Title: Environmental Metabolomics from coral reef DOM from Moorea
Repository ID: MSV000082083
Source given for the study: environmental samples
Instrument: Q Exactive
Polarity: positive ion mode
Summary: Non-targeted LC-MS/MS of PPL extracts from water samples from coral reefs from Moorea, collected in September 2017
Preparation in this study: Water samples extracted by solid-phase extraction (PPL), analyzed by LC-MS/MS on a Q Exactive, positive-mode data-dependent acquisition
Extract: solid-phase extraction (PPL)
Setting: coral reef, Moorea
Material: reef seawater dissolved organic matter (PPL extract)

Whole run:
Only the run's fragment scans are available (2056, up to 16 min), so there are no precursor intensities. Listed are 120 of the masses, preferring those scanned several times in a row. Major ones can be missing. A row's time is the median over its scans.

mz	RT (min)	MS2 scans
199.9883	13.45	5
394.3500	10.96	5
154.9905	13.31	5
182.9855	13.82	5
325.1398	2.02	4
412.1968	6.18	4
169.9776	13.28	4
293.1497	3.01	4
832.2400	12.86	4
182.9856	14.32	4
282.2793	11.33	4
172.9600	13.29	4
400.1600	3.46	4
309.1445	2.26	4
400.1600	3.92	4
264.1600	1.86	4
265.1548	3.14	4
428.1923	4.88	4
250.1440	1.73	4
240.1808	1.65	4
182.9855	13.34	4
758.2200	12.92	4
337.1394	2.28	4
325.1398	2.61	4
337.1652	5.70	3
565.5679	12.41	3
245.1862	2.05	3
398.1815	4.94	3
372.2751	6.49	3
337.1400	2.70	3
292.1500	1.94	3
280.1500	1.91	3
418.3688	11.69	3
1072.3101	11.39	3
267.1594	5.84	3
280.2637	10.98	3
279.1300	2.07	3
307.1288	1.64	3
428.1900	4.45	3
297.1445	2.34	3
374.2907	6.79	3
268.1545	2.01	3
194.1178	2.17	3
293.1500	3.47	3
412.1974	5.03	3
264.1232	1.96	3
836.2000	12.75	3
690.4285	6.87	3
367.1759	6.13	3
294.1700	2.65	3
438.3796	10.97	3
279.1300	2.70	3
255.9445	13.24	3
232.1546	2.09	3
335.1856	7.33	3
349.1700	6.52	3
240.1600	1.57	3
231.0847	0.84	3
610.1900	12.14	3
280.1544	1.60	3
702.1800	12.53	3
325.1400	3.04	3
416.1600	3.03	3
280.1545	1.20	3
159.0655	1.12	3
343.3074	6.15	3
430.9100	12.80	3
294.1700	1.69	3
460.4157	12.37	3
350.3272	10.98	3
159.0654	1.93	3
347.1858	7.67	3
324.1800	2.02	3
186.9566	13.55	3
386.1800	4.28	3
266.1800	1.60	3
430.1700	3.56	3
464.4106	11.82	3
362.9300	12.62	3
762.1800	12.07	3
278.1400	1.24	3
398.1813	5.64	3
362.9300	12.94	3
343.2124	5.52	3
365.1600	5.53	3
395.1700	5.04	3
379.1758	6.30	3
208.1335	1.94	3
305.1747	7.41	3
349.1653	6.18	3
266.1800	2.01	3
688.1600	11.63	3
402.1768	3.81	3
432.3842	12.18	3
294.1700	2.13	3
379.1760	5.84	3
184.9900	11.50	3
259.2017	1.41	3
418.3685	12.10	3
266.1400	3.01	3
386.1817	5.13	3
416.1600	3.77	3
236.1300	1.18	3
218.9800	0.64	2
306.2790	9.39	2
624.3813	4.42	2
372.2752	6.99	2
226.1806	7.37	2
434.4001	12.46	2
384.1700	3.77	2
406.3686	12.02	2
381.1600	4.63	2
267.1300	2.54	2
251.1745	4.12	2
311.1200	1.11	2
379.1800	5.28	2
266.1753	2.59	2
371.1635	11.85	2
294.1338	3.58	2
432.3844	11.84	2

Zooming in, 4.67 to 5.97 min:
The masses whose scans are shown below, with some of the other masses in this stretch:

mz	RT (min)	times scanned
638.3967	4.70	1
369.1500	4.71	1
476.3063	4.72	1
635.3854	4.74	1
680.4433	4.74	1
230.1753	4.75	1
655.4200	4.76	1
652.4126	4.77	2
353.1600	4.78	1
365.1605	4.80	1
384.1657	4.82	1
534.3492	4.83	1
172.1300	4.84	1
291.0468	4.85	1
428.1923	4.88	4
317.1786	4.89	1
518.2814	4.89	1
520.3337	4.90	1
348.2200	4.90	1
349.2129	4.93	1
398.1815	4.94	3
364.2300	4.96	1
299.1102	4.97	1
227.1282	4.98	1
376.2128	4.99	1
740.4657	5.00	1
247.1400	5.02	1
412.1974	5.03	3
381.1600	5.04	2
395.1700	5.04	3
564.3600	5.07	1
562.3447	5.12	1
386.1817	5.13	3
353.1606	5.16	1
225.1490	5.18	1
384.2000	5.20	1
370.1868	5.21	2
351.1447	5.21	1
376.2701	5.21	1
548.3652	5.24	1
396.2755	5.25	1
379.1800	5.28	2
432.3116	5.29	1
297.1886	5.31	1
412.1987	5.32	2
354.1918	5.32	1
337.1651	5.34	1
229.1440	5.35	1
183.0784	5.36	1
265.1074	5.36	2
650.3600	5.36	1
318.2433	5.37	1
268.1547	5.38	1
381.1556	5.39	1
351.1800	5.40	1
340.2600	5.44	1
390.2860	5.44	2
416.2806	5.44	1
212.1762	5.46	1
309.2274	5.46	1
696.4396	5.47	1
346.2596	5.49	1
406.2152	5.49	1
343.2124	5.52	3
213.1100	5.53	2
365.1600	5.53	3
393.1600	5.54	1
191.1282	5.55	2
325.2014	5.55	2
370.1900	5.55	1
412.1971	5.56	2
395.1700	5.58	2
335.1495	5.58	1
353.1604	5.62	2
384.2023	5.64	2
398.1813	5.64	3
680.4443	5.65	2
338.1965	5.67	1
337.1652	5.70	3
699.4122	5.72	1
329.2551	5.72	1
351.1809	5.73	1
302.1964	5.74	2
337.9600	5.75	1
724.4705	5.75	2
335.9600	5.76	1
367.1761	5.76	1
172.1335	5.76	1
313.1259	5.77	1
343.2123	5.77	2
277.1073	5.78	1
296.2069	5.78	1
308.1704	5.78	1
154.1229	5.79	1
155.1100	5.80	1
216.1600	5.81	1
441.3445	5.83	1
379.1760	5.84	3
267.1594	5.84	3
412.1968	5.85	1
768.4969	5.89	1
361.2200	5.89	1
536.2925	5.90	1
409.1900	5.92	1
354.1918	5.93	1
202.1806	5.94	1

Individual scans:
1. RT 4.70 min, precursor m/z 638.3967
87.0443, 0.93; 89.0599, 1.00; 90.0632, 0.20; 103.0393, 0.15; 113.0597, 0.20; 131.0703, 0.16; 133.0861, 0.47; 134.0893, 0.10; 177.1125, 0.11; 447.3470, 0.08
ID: Tentative composition C27H60NO15+. (p = 0.72).
Assigned peaks: 177.1125 C8H17O4+ | 133.0861 C6H13O3+ | 131.0703 C6H11O3+ | 113.0597 C6H9O2+ | 103.0393 C4H7O3+ | 89.0599 C4H9O2+ | 87.0443 C4H7O2+

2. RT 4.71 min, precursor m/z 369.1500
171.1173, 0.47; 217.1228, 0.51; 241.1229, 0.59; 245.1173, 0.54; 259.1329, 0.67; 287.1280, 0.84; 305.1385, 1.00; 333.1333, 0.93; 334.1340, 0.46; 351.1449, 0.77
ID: Tentative composition C12H22N6NaO6+. This ion alone may not settle the call.

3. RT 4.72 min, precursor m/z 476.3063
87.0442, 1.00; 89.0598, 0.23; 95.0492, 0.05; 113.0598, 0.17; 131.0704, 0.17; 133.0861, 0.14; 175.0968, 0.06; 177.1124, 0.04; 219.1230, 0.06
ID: [M+NH4]+ of C20H42O11, probably decaethylene glycol, OCCOCCOCCOCCOCCOCCOCCOCCOCCOCCO. (p = 0.73). Class: Organooxygen compounds.
Assigned peaks: 219.1230 C10H19O5+ | 177.1124 C8H17O4+ (*CCOCCOCCOCCO) | 175.0968 C8H15O4+ | 133.0861 C6H13O3+ (*CCOCCOCCO) | 131.0704 C6H11O3+ | 113.0598 C6H9O2+ | 95.0492 C6H7O+ | 89.0598 C4H9O2+ (*CCOCCO) | 87.0442 C4H7O2+
Candidates for C20H42O11 [M+NH4]+, with the chance of each: decaethylene glycol, OCCOCCOCCOCCOCCOCCOCCOCCOCCOCCO, p=0.73 | COC(COCCOCCOCCOCCOCCOCCOCCOCCO)OC, p=0.03 | something else, p=0.24

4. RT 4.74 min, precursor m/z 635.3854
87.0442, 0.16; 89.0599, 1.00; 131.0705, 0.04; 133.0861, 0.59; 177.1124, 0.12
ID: [M+H]+ of C28H58O15, probably HO-PEG14-OH, OCCOCCOCCOCCOCCOCCOCCOCCOCCOCCOCCOCCOCCOCCO. (p = 0.83). Class: Organooxygen compounds.
Assigned peaks: 177.1124 C8H17O4+ (*CCOCCOCCOCCO) | 133.0861 C6H13O3+ (*CCOCCOCCO) | 131.0705 C6H11O3+ | 89.0599 C4H9O2+ (*CCOCCO) | 87.0442 C4H7O2+
Candidates for C28H58O15 [M+H]+, with the chance of each: HO-PEG14-OH, OCCOCCOCCOCCOCCOCCOCCOCCOCCOCCOCCOCCOCCOCCO, p=0.83 | something else, p=0.17

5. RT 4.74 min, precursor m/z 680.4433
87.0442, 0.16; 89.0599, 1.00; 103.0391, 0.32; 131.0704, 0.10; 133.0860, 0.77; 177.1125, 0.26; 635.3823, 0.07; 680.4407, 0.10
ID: Likely formula C30H62O15 ([M+NH4]+, ion C30H66NO15+). (p = 0.86). Class: Organooxygen compounds.
Assigned peaks: 680.4407 precursor | 177.1125 C8H17O4+ | 133.0860 C6H13O3+ | 131.0704 C6H11O3+ | 103.0391 C4H7O3+ | 89.0599 C4H9O2+ | 87.0442 C4H7O2+
Candidates for C30H62O15 [M+NH4]+, with the chance of each: CCOCCOCCOCCOCCOCCOCCOCCOCCOCCOCCOCCOCCOCCOCCO, p=0.43 | OCCOCCOCCOCCOCCOCCOCCCCOCCOCCOCCOCCOCCOCCOCCO, p=0.17 | something else, p=0.40

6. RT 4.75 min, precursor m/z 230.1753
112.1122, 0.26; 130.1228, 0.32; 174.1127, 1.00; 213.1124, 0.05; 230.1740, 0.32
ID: [M+H]+ of C12H23NO3, probably Icaridin, CCC(C)OC(=O)N1CCCCC1CCO. (p = 0.81). Class: Piperidines.
Assigned peaks: 230.1740 precursor | 174.1127 C8H16NO3+ (*OC(=O)N1CCCCC1CCO) | 130.1228 C7H16NO+ (*N1CCCCC1CCO) | 112.1122 C7H14N+
Candidates for C12H23NO3 [M+H]+, with the chance of each: Icaridin, CCC(C)OC(=O)N1CCCCC1CCO, p=0.81 | something else, p=0.19

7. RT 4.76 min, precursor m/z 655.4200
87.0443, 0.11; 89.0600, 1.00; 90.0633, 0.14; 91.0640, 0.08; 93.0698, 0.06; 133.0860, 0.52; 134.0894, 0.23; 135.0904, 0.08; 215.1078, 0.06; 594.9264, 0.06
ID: Fragments with one fitting formula: 133.0860 C6H13O3+, 93.0698 C7H9+, 89.0600 C4H9O2+, 87.0443 C4H7O2+. Formula candidates: C39H59O8+ 0.10.

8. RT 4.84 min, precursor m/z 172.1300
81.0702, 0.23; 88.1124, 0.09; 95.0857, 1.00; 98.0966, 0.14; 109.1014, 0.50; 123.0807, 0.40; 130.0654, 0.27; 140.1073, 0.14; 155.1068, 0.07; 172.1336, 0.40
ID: Fragments with one fitting formula: 98.0966 C6H12N+, 88.1124 C5H14N+.

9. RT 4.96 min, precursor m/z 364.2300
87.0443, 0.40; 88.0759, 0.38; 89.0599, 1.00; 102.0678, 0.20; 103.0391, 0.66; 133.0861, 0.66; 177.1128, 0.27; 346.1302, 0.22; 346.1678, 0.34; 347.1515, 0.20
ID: Fragments with one fitting formula: 133.0861 C6H13O3+, 103.0391 C4H7O3+, 89.0599 C4H9O2+, 88.0759 C4H10NO+, 87.0443 C4H7O2+.

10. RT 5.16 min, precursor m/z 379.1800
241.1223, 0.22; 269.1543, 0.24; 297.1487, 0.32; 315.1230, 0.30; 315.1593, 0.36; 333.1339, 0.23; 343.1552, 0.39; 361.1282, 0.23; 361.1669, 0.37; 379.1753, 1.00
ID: Reads as calcium adduct ion (CaC16H34NO4Cl+). (p = 0.55)

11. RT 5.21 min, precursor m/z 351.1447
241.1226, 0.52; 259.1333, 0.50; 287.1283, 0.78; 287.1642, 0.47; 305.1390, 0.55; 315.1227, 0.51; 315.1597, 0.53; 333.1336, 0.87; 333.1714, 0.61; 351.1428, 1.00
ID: The ion is C18H23O7+. (p = 1.00).
Assigned peaks: 351.1428 precursor | 333.1336 C18H21O6+ (loss of H2O) | 315.1227 C18H19O5+ (loss of 2 H2O) | 305.1390 C17H21O5+ (loss of CH2O2) | 287.1283 C17H19O4+ (loss of CH2O2 + H2O) | 259.1333 C16H19O3+ (loss of C2H4O4) | 241.1226 C16H17O2+

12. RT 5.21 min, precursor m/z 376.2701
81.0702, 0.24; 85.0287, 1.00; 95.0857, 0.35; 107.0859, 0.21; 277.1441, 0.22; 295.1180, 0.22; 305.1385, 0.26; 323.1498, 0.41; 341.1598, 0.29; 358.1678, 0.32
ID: Fragments with one fitting formula: 107.0859 C8H11+, 95.0857 C7H11+, 85.0287 C4H5O2+, 81.0702 C6H9+.

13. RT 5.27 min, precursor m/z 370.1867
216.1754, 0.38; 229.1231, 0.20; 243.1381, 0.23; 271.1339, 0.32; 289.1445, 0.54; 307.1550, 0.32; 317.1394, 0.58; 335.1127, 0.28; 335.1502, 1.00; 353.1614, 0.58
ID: The ion is C18H28NO7+. (p = 1.00).
Assigned peaks: 335.1502 C18H23O6+ (loss of H2O + NH3) | 317.1394 C18H21O5+ (loss of 2 H2O + NH3) | 307.1550 C17H23O5+ (loss of CH5NO2) | 289.1445 C17H21O4+ | 271.1339 C17H19O3+ | 243.1381 C16H19O2+ | 229.1231 C15H17O2+ | 216.1754 C15H22N+

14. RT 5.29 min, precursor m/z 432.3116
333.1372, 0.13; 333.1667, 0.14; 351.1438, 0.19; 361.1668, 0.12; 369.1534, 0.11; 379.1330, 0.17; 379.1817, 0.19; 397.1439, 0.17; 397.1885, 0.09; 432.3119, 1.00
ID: Tentative composition C26H42NO4+.

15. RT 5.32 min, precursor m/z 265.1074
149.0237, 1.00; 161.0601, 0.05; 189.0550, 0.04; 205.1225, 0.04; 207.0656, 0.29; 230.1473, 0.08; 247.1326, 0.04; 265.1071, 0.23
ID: The ion is C14H17O5+. (p = 1.00).
Assigned peaks: 265.1071 precursor | 207.0656 C11H11O4+ (loss of C3H6O) | 189.0550 C11H9O3+ (loss of C3H8O2) | 161.0601 C10H9O2+ | 149.0237 C8H5O3+

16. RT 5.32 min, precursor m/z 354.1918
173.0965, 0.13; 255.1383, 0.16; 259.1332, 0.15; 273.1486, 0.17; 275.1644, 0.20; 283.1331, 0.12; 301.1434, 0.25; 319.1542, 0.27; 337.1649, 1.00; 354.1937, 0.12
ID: Likely formula C18H24O6 ([M+NH4]+, ion C18H28NO6+). (p = 1.00).
Assigned peaks: 354.1937 precursor | 337.1649 C18H25O6+ (loss of NH3) | 319.1542 C18H23O5+ (loss of H2O + NH3) | 301.1434 C18H21O4+ (loss of 2 H2O + NH3) | 283.1331 C18H19O3+ | 275.1644 C17H23O3+ (loss of CH5NO3) | 273.1486 C17H21O3+ | 259.1332 C16H19O3+ | 255.1383 C17H19O2+ | 173.0965 C12H13O+

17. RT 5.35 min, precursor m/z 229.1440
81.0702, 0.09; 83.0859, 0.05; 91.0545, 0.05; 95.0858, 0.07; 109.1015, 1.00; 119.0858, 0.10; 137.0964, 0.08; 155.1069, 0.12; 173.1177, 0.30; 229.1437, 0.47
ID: The ion is C12H21O4+. May be an in-source fragment. (p = 1.00).
Assigned peaks: 229.1437 precursor | 173.1177 C9H17O3+ (loss of C3H4O) | 155.1069 C9H15O2+ (loss of C3H6O2) | 137.0964 C9H13O+ (loss of C3H8O3) | 119.0858 C9H11+ | 109.1015 C8H13+ | 95.0858 C7H11+ | 91.0545 C7H7+ | 83.0859 C6H11+ | 81.0702 C6H9+

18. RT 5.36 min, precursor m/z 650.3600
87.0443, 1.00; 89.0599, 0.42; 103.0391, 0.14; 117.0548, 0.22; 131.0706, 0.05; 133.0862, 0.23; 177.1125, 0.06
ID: Likely formula C27H52O16 ([M+NH4]+, ion C27H56NO16+). (p = 0.96).
Assigned peaks: 177.1125 C8H17O4+ | 133.0862 C6H13O3+ | 131.0706 C6H11O3+ | 117.0548 C5H9O3+ | 103.0391 C4H7O3+ | 89.0599 C4H9O2+ | 87.0443 C4H7O2+

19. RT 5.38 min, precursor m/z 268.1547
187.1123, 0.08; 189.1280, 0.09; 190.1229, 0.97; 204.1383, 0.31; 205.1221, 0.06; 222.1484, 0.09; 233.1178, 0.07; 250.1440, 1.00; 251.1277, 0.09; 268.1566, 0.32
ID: Likely formula C14H21NO4 ([M+H]+, ion C14H22NO4+). (p = 0.81).
Assigned peaks: 268.1566 precursor | 251.1277 C14H19O4+ (loss of NH3) | 250.1440 C14H20NO3+ (loss of H2O) | 233.1178 C14H17O3+ (loss of H2O + NH3) | 222.1484 C13H20NO2+ (loss of CH2O2) | 205.1221 C13H17O2+ (loss of CH5NO2) | 204.1383 C13H18NO+ (loss of CH2O2 + H2O) | 190.1229 C12H16NO+ (loss of C2H6O3) | 189.1280 C13H17O+ (loss of CH5NO3) | 187.1123 C13H15O+

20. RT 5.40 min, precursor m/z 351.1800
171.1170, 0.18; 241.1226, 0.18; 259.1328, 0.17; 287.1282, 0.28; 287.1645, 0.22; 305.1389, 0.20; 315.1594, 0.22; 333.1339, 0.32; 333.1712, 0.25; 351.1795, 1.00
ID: Likely formula C19H26O6 ([M+H]+, ion C19H27O6+). (p = 0.88).
Assigned peaks: 351.1795 precursor | 315.1594 C19H23O4+ (loss of 2 H2O) | 305.1389 C17H21O5+ (loss of C2H6O) | 287.1645 C18H23O3+ (loss of CH2O2 + H2O) | 287.1282 C17H19O4+ | 259.1328 C16H19O3+ (loss of C3H8O3) | 241.1226 C16H17O2+ | 171.1170 C13H15+

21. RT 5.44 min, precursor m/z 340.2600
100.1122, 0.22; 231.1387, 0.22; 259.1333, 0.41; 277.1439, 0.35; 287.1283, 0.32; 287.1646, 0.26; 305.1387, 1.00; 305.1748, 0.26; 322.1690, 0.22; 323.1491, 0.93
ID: Fragments with one fitting formula: 100.1122 C6H14N+.

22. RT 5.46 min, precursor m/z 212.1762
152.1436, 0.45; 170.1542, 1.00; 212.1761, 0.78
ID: Likely formula C11H21N3O ([M+H]+, ion C11H22N3O+). (p = 0.82).
Assigned peaks: 212.1761 precursor | 170.1542 C10H20NO+ (loss of CH2N2) | 152.1436 C10H18N+ (loss of CH4N2O)

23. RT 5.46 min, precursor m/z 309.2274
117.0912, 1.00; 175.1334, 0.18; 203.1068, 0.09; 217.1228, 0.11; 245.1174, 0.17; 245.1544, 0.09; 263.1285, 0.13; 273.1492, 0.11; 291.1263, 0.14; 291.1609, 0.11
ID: Likely formula C15H32O6 ([M+H]+, ion C15H33O6+). (p = 0.99).
Assigned peaks: 175.1334 C9H19O3+ | 117.0912 C6H13O2+

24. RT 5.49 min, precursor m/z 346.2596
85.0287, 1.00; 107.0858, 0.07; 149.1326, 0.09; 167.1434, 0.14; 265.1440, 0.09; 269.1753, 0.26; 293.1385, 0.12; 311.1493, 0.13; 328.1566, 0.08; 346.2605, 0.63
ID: [M+H]+ of CAR 11:0;O, C18H35NO5 (rule-based lipid annotation).
Assigned peaks: 346.2605 precursor | 269.1753 C15H25O4+ | 167.1434 C11H19O+ | 149.1326 C11H17+ | 107.0858 C8H11+ | 85.0287 C4H5O2+

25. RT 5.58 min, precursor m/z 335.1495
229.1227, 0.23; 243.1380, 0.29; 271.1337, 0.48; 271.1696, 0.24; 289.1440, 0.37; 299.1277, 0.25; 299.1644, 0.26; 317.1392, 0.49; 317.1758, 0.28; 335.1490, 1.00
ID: The ion is C18H23O6+. (p = 1.00).
Assigned peaks: 335.1490 precursor | 317.1392 C18H21O5+ (loss of H2O) | 299.1277 C18H19O4+ (loss of 2 H2O) | 289.1440 C17H21O4+ (loss of CH2O2) | 271.1337 C17H19O3+ (loss of CH2O2 + H2O) | 243.1380 C16H19O2+ (loss of C2H4O4) | 229.1227 C15H17O2+

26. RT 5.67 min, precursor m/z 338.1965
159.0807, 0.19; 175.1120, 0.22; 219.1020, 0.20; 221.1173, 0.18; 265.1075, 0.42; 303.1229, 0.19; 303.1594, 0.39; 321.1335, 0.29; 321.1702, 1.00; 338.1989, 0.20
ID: The ion is C18H28NO5+. (p = 1.00).
Assigned peaks: 338.1989 precursor | 321.1702 C18H25O5+ (loss of NH3) | 303.1594 C18H23O4+ (loss of H2O + NH3) | 265.1075 C14H17O5+ (loss of C4H11N) | 221.1173 C13H17O3+ | 219.1020 C13H15O3+ | 175.1120 C12H15O+ | 159.0807 C11H11O+

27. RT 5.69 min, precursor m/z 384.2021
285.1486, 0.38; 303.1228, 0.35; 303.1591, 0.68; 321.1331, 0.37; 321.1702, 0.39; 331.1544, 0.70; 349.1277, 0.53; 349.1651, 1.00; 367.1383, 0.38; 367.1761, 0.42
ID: Likely formula C19H26O7 ([M+NH4]+, ion C19H30NO7+). (p = 0.96).
Assigned peaks: 367.1761 C19H27O7+ (loss of NH3) | 349.1651 C19H25O6+ (loss of H2O + NH3) | 331.1544 C19H23O5+ (loss of 2 H2O + NH3) | 321.1702 C18H25O5+ (loss of CH5NO2) | 321.1331 C17H21O6+ | 303.1591 C18H23O4+ | 303.1228 C17H19O5+ | 285.1486 C18H21O3+

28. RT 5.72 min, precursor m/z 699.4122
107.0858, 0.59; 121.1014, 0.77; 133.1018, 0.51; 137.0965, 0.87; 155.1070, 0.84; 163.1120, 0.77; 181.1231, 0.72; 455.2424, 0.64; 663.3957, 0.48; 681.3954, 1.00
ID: Tentative composition C40H59O10+. (p = 0.89).
Assigned peaks: 455.2424 C27H35O6+ | 181.1231 C11H17O2+ | 163.1120 C11H15O+ | 155.1070 C9H15O2+ | 137.0965 C9H13O+ | 133.1018 C10H13+ | 121.1014 C9H13+ | 107.0858 C8H11+

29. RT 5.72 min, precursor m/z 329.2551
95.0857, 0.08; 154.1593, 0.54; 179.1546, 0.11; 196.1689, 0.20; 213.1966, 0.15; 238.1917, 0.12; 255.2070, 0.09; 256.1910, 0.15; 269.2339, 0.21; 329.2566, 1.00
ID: Likely formula C16H32N4O3 ([M+H]+, ion C16H33N4O3+). (p = 0.86).
Assigned peaks: 329.2566 precursor | 269.2339 C14H29N4O+ (loss of C2H4O2) | 256.1910 C14H26NO3+ (loss of C2H7N3) | 255.2070 C14H27N2O2+ (loss of C2H6N2O) | 238.1917 C13H24N3O+ (loss of C3H9NO2) | 213.1966 C12H25N2O+ | 179.1546 C11H19N2+ | 154.1593 C10H20N+ | 95.0857 C7H11+

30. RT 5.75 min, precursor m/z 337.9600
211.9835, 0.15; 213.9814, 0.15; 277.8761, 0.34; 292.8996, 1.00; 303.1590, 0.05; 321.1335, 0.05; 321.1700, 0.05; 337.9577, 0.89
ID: Likely inorganic or metal-containing ion. This scan alone may not settle the call. (p = 0.76)

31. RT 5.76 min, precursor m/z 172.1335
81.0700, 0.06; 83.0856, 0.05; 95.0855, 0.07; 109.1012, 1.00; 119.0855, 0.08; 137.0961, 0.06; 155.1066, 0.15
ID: Likely formula C9H14O2 ([M+NH4]+, ion C9H18NO2+). (p = 0.83).
Assigned peaks: 155.1066 C9H15O2+ (loss of NH3) | 137.0961 C9H13O+ (loss of H2O + NH3) | 119.0855 C9H11+ (loss of 2 H2O + NH3) | 109.1012 C8H13+ (loss of CH5NO2) | 95.0855 C7H11+ (loss of C2H7NO2) | 83.0856 C6H11+ (loss of C3H7NO2) | 81.0700 C6H9+ (loss of C3H9NO2)

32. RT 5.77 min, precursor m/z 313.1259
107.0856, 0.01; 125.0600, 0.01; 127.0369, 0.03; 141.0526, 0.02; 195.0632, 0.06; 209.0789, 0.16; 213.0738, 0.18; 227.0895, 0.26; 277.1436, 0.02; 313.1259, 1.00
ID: Likely formula C13H22O7 ([M+Na]+, ion C13H22NaO7+). (p = 0.95).
Assigned peaks: 313.1259 precursor | 227.0895 C9H16NaO5+ (loss of C4H6O2) | 213.0738 C8H14NaO5+ | 209.0789 C9H14NaO4+ | 195.0632 C8H12NaO4+ | 141.0526 C5H10NaO3+ | 127.0369 C4H8NaO3+ | 125.0600 C7H9O2+ | 107.0856 C8H11+
Candidates for C13H22O7 [M+Na]+, with the chance of each: COC(=O)CC(C)OC(=O)CC(C)OC(=O)CC(C)O, p=0.13 | something else, p=0.87

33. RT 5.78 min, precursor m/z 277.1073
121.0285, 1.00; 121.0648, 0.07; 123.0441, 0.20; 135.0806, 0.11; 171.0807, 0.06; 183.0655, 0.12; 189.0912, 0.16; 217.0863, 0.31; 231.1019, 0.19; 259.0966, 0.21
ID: Likely formula C15H16O5 ([M+H]+, ion C15H17O5+). (p = 0.91).
Assigned peaks: 259.0966 C15H15O4+ (loss of H2O) | 231.1019 C14H15O3+ (loss of CH2O2) | 217.0863 C13H13O3+ (loss of C2H4O2) | 189.0912 C12H13O2+ (loss of C3H4O3) | 183.0655 C9H11O4+ (loss of C6H6O) | 171.0807 C12H11O+ | 135.0806 C9H11O+ | 123.0441 C7H7O2+ | 121.0648 C8H9O+ | 121.0285 C7H5O2+

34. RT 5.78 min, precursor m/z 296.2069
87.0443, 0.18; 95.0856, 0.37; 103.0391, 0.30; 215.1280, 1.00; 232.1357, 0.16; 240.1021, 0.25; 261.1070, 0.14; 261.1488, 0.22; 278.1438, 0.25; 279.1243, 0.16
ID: The ion is C13H30NO6+. This ion alone may not settle the call. (p = 0.91).
Assigned peaks: 215.1280 C11H19O4+ | 103.0391 C4H7O3+ | 95.0856 C7H11+ | 87.0443 C4H7O2+

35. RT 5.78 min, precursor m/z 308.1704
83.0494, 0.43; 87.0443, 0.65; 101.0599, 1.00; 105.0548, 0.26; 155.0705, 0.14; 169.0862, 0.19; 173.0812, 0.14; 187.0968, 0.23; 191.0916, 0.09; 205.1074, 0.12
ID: Elutes with scan 32, and the two masses fit one molecule, C13H22O7, as [M+Na]+ there and [M+NH4]+ here. The ion is then C13H26NO7+.
Assigned peaks: 205.1074 C9H17O5+ | 191.0916 C8H15O5+ | 187.0968 C9H15O4+ | 173.0812 C8H13O4+ | 169.0862 C9H13O3+ | 155.0705 C8H11O3+ | 105.0548 C4H9O3+ | 101.0599 C5H9O2+ | 87.0443 C4H7O2+ | 83.0494 C5H7O+
Candidates for C13H22O7 [M+NH4]+, with the chance of each: COC(=O)CC(C)OC(=O)CC(C)OC(=O)CC(C)O, p=0.13 | 3-[3-(4-hydroxybutanoyloxy)pentanoyloxy]butanoic acid, CCC(CC(=O)OC(C)CC(=O)O)OC(=O)CCCO, p=0.04 | something else, p=0.83

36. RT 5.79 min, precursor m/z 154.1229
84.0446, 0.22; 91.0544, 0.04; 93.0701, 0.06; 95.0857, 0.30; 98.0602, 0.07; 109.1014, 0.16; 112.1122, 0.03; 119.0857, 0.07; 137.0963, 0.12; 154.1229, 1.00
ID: The ion is C9H16NO+. (p = 1.00).
Assigned peaks: 154.1229 precursor | 137.0963 C9H13O+ (loss of NH3) | 119.0857 C9H11+ (loss of H2O + NH3) | 112.1122 C7H14N+ (loss of C2H2O) | 109.1014 C8H13+ (loss of CH3NO) | 98.0602 C5H8NO+ (loss of C4H8) | 95.0857 C7H11+ (loss of C2H5NO) | 93.0701 C7H9+ (loss of C2H7NO) | 91.0544 C7H7+ | 84.0446 C4H6NO+ (loss of C5H10)

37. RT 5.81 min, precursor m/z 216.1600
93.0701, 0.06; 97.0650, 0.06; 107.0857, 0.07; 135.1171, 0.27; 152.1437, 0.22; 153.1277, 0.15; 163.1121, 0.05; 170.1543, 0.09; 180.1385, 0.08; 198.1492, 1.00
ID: Likely formula C11H21NO3 ([M+H]+, ion C11H22NO3+). (p = 1.00).
Assigned peaks: 198.1492 C11H20NO2+ (loss of H2O) | 180.1385 C11H18NO+ (loss of 2 H2O) | 170.1543 C10H20NO+ (loss of CH2O2) | 163.1121 C11H15O+ (loss of 2 H2O + NH3) | 153.1277 C10H17O+ (loss of CH5NO2) | 152.1437 C10H18N+ (loss of CH2O2 + H2O) | 135.1171 C10H15+ | 107.0857 C8H11+ | 97.0650 C6H9O+ | 93.0701 C7H9+
Candidates for C11H21NO3 [M+H]+, with the chance of each: 11-amino-11-oxoundecanoic acid, NC(=O)CCCCCCCCCC(=O)O (in silico), p=0.19 | 11-amino-2-oxoundecanoic acid, NCCCCCCCCCC(=O)C(=O)O, p=0.03 | something else, p=0.78

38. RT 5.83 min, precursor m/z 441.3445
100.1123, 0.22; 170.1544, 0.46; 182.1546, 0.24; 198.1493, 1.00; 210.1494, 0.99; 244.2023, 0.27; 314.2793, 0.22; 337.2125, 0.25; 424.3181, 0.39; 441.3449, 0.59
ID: Likely formula C23H44N4O4 ([M+H]+, ion C23H45N4O4+). (p = 0.95).
Assigned peaks: 441.3449 precursor | 424.3181 C23H42N3O4+ (loss of NH3) | 244.2023 C12H26N3O2+ | 210.1494 C12H20NO2+ | 198.1493 C11H20NO2+ | 182.1546 C11H20NO+ | 170.1544 C10H20NO+ | 100.1123 C6H14N+

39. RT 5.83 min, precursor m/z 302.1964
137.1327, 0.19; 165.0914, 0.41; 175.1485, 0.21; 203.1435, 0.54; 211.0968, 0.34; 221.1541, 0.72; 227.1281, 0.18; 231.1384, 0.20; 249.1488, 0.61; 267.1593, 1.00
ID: The ion is C15H28NO5+. (p = 1.00).
Assigned peaks: 267.1593 C15H23O4+ (loss of H2O + NH3) | 249.1488 C15H21O3+ (loss of 2 H2O + NH3) | 231.1384 C15H19O2+ | 227.1281 C12H19O4+ (loss of C3H9NO) | 221.1541 C14H21O2+ | 203.1435 C14H19O+ | 175.1485 C13H19+ | 165.0914 C10H13O2+ | 137.1327 C10H17+

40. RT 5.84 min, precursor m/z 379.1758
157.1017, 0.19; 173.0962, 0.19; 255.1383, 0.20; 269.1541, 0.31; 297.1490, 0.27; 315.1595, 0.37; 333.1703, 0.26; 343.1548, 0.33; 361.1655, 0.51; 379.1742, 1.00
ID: Likely formula C20H26O7 ([M+H]+, ion C20H27O7+). (p = 0.91).
Assigned peaks: 379.1742 precursor | 361.1655 C20H25O6+ (loss of H2O) | 343.1548 C20H23O5+ (loss of 2 H2O) | 333.1703 C19H25O5+ (loss of CH2O2) | 315.1595 C19H23O4+ (loss of CH2O2 + H2O) | 297.1490 C19H21O3+ | 269.1541 C18H21O2+ | 255.1383 C17H19O2+ | 173.0962 C12H13O+ | 157.1017 C12H13+

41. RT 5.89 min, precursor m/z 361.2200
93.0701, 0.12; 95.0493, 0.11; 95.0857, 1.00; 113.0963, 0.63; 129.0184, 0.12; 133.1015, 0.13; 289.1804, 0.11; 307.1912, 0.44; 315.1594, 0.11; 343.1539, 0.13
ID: Fragments with one fitting formula: 133.1015 C10H13+, 129.0184 C5H5O4+, 113.0963 C7H13O+, 95.0857 C7H11+, 95.0493 C6H7O+, 93.0701 C7H9+.

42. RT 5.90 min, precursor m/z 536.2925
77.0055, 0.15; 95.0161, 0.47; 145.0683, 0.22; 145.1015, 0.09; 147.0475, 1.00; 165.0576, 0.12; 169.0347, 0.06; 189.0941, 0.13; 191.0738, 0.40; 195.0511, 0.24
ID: Fragments with one fitting formula: 145.1015 C11H13+.

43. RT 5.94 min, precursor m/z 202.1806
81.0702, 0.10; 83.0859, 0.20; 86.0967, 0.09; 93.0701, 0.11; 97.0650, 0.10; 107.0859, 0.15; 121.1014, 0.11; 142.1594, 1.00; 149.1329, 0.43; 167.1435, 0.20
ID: Likely formula C11H23NO2 ([M+H]+, ion C11H24NO2+). (p = 0.91).
Assigned peaks: 167.1435 C11H19O+ (loss of H2O + NH3) | 149.1329 C11H17+ (loss of 2 H2O + NH3) | 142.1594 C9H20N+ (loss of C2H4O2) | 121.1014 C9H13+ | 107.0859 C8H11+ | 97.0650 C6H9O+ | 93.0701 C7H9+ | 86.0967 C5H12N+ | 83.0859 C6H11+ | 81.0702 C6H9+
Candidates for C11H23NO2 [M+H]+, with the chance of each: 11-hydroxyundecanamide, NC(=O)CCCCCCCCCCO, p=0.12 | 3-hydroxyundecanamide, CCCCCCCCC(O)CC(N)=O, p=0.04 | something else, p=0.84

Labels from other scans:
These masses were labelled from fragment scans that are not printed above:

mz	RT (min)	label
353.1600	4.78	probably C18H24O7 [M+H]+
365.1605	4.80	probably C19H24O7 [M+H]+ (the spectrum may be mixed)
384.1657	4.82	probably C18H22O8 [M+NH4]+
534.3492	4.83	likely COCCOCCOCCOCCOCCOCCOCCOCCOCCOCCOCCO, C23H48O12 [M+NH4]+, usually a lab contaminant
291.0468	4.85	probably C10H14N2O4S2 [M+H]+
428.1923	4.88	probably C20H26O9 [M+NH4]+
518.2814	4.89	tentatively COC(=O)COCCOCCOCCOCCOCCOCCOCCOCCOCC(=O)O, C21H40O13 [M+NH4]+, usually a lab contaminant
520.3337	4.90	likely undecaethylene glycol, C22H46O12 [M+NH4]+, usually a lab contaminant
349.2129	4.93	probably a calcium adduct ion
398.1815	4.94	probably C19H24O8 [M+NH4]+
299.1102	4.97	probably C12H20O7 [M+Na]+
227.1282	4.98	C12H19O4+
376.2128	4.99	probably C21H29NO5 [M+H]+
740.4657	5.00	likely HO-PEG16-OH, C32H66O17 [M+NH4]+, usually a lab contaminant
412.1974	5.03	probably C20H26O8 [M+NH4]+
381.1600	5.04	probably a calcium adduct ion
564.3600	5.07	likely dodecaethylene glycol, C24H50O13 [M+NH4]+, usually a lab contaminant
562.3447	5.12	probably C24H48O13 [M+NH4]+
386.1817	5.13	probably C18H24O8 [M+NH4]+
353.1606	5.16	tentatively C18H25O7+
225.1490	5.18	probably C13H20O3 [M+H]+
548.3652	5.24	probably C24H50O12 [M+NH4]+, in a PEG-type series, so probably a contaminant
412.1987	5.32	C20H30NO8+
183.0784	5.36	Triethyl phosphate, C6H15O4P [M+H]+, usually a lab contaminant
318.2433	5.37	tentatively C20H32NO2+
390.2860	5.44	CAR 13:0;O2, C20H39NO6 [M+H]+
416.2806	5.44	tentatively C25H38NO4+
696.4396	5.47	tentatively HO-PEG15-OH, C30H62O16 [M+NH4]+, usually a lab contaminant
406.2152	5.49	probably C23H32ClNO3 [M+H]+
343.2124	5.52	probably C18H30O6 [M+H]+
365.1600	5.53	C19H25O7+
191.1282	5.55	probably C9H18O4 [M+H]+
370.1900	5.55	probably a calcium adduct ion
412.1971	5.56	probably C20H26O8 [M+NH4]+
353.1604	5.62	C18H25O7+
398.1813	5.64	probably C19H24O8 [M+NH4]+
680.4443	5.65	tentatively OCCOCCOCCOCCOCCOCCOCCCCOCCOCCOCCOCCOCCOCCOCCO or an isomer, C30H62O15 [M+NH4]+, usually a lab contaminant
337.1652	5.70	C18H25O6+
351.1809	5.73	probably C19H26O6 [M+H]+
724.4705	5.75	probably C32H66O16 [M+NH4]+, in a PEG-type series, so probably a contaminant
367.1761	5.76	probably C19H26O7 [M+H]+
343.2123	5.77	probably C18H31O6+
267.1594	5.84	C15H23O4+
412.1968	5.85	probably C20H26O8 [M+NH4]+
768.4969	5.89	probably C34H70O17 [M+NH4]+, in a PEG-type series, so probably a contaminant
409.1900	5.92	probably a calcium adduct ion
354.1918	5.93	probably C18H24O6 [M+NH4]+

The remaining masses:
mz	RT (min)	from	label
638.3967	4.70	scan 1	tentatively C27H60NO15+
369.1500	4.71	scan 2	tentatively C12H22N6NaO6+
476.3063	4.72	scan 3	likely decaethylene glycol, C20H42O11 [M+NH4]+, usually a lab contaminant
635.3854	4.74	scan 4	likely HO-PEG14-OH, C28H58O15 [M+H]+, usually a lab contaminant
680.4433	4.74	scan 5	probably C30H62O15 [M+NH4]+, in a PEG-type series, so probably a contaminant
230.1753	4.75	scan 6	likely Icaridin, C12H23NO3 [M+H]+
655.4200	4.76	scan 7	no label
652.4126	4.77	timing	probably [M+NH4]+ of the molecule that gives 635.3854 (likely HO-PEG14-OH), usually a lab contaminant
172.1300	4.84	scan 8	no label
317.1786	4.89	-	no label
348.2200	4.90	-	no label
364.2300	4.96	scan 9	no label
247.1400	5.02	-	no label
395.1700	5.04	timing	probably [M+H]+ of the molecule that gives 412.1974 (C20H26O8)
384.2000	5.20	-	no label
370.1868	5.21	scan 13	C18H28NO7+
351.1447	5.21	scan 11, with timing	probably [M+H-H2O]+ of the molecule that gives 386.1817 (C18H24O8)
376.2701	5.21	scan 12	no label
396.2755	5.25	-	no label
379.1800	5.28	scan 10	probably a calcium adduct ion
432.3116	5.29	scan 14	tentatively C26H42NO4+
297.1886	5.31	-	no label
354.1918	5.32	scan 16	probably C18H24O6 [M+NH4]+
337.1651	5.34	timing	probably [M+H]+ of the molecule that gives 354.1918 (C18H24O6)
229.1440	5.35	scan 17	C12H21O4+
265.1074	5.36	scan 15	C14H17O5+
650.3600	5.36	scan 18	probably C27H52O16 [M+NH4]+
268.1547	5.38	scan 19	probably C14H21NO4 [M+H]+
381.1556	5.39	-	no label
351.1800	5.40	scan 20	probably C19H26O6 [M+H]+
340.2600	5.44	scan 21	no label
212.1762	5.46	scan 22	probably C11H21N3O [M+H]+
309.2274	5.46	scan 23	probably C15H32O6 [M+H]+
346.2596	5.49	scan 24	CAR 11:0;O, C18H35NO5 [M+H]+
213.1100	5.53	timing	probably [M+Na]+ of the molecule that gives 191.1282 (C9H18O4)
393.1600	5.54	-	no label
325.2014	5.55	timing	probably [M+H-H2O]+ of the molecule that gives 343.2124 (C18H30O6)
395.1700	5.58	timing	probably [M+H]+ of the molecule that gives 412.1971 (C20H26O8)
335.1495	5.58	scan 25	C18H23O6+
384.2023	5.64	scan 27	probably C19H26O7 [M+NH4]+
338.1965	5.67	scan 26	C18H28NO5+
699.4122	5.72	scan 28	tentatively C40H59O10+
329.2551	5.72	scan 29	probably C16H32N4O3 [M+H]+
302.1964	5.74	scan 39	C15H28NO5+
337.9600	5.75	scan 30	probably an inorganic or metal-containing ion
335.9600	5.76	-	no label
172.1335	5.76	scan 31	probably C9H14O2 [M+NH4]+
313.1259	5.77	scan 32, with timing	probably [M+Na]+ of the molecule that gives 308.1704 (C13H22O7)
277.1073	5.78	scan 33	probably C15H16O5 [M+H]+
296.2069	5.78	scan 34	probably C13H30NO6+
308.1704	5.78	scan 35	probably C13H22O7 [M+NH4]+
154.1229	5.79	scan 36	C9H16NO+
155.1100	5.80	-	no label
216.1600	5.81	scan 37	probably C11H21NO3 [M+H]+
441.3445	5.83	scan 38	probably C23H44N4O4 [M+H]+
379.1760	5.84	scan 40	probably C20H26O7 [M+H]+
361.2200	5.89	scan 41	no label
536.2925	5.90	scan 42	no label
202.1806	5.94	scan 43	probably C11H23NO2 [M+H]+

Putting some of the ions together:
- At 4.74 min, 2 masses probably come from one molecule, likely HO-PEG14-OH (C28H58O15), usually a lab contaminant: 635.3854 [M+H]+ and 652.4126 [M+NH4]+.
- At 5.03 min, 2 masses probably come from one molecule, C20H26O8: 412.1974 [M+NH4]+ and 395.1700 [M+H]+.
- At 5.13 min, 2 masses probably come from one molecule, C18H24O8: 386.1817 [M+NH4]+ and 351.1447 [M+H-H2O]+.
- At 5.32 min, 2 masses probably come from one molecule, C18H24O6: 354.1918 [M+NH4]+ and 337.1651 [M+H]+.
- At 5.52 min, 2 masses probably come from one molecule, C18H30O6: 343.2124 [M+H]+ and 325.2014 [M+H-H2O]+.
- At 5.55 min, 2 masses probably come from one molecule, C9H18O4: 191.1282 [M+H]+ and 213.1100 [M+Na]+.
- At 5.56 min, 2 masses probably come from one molecule, C20H26O8: 412.1971 [M+NH4]+ and 395.1700 [M+H]+.
- At 5.78 min, 2 masses probably come from one molecule, C13H22O7: 308.1704 [M+NH4]+ and 313.1259 [M+Na]+.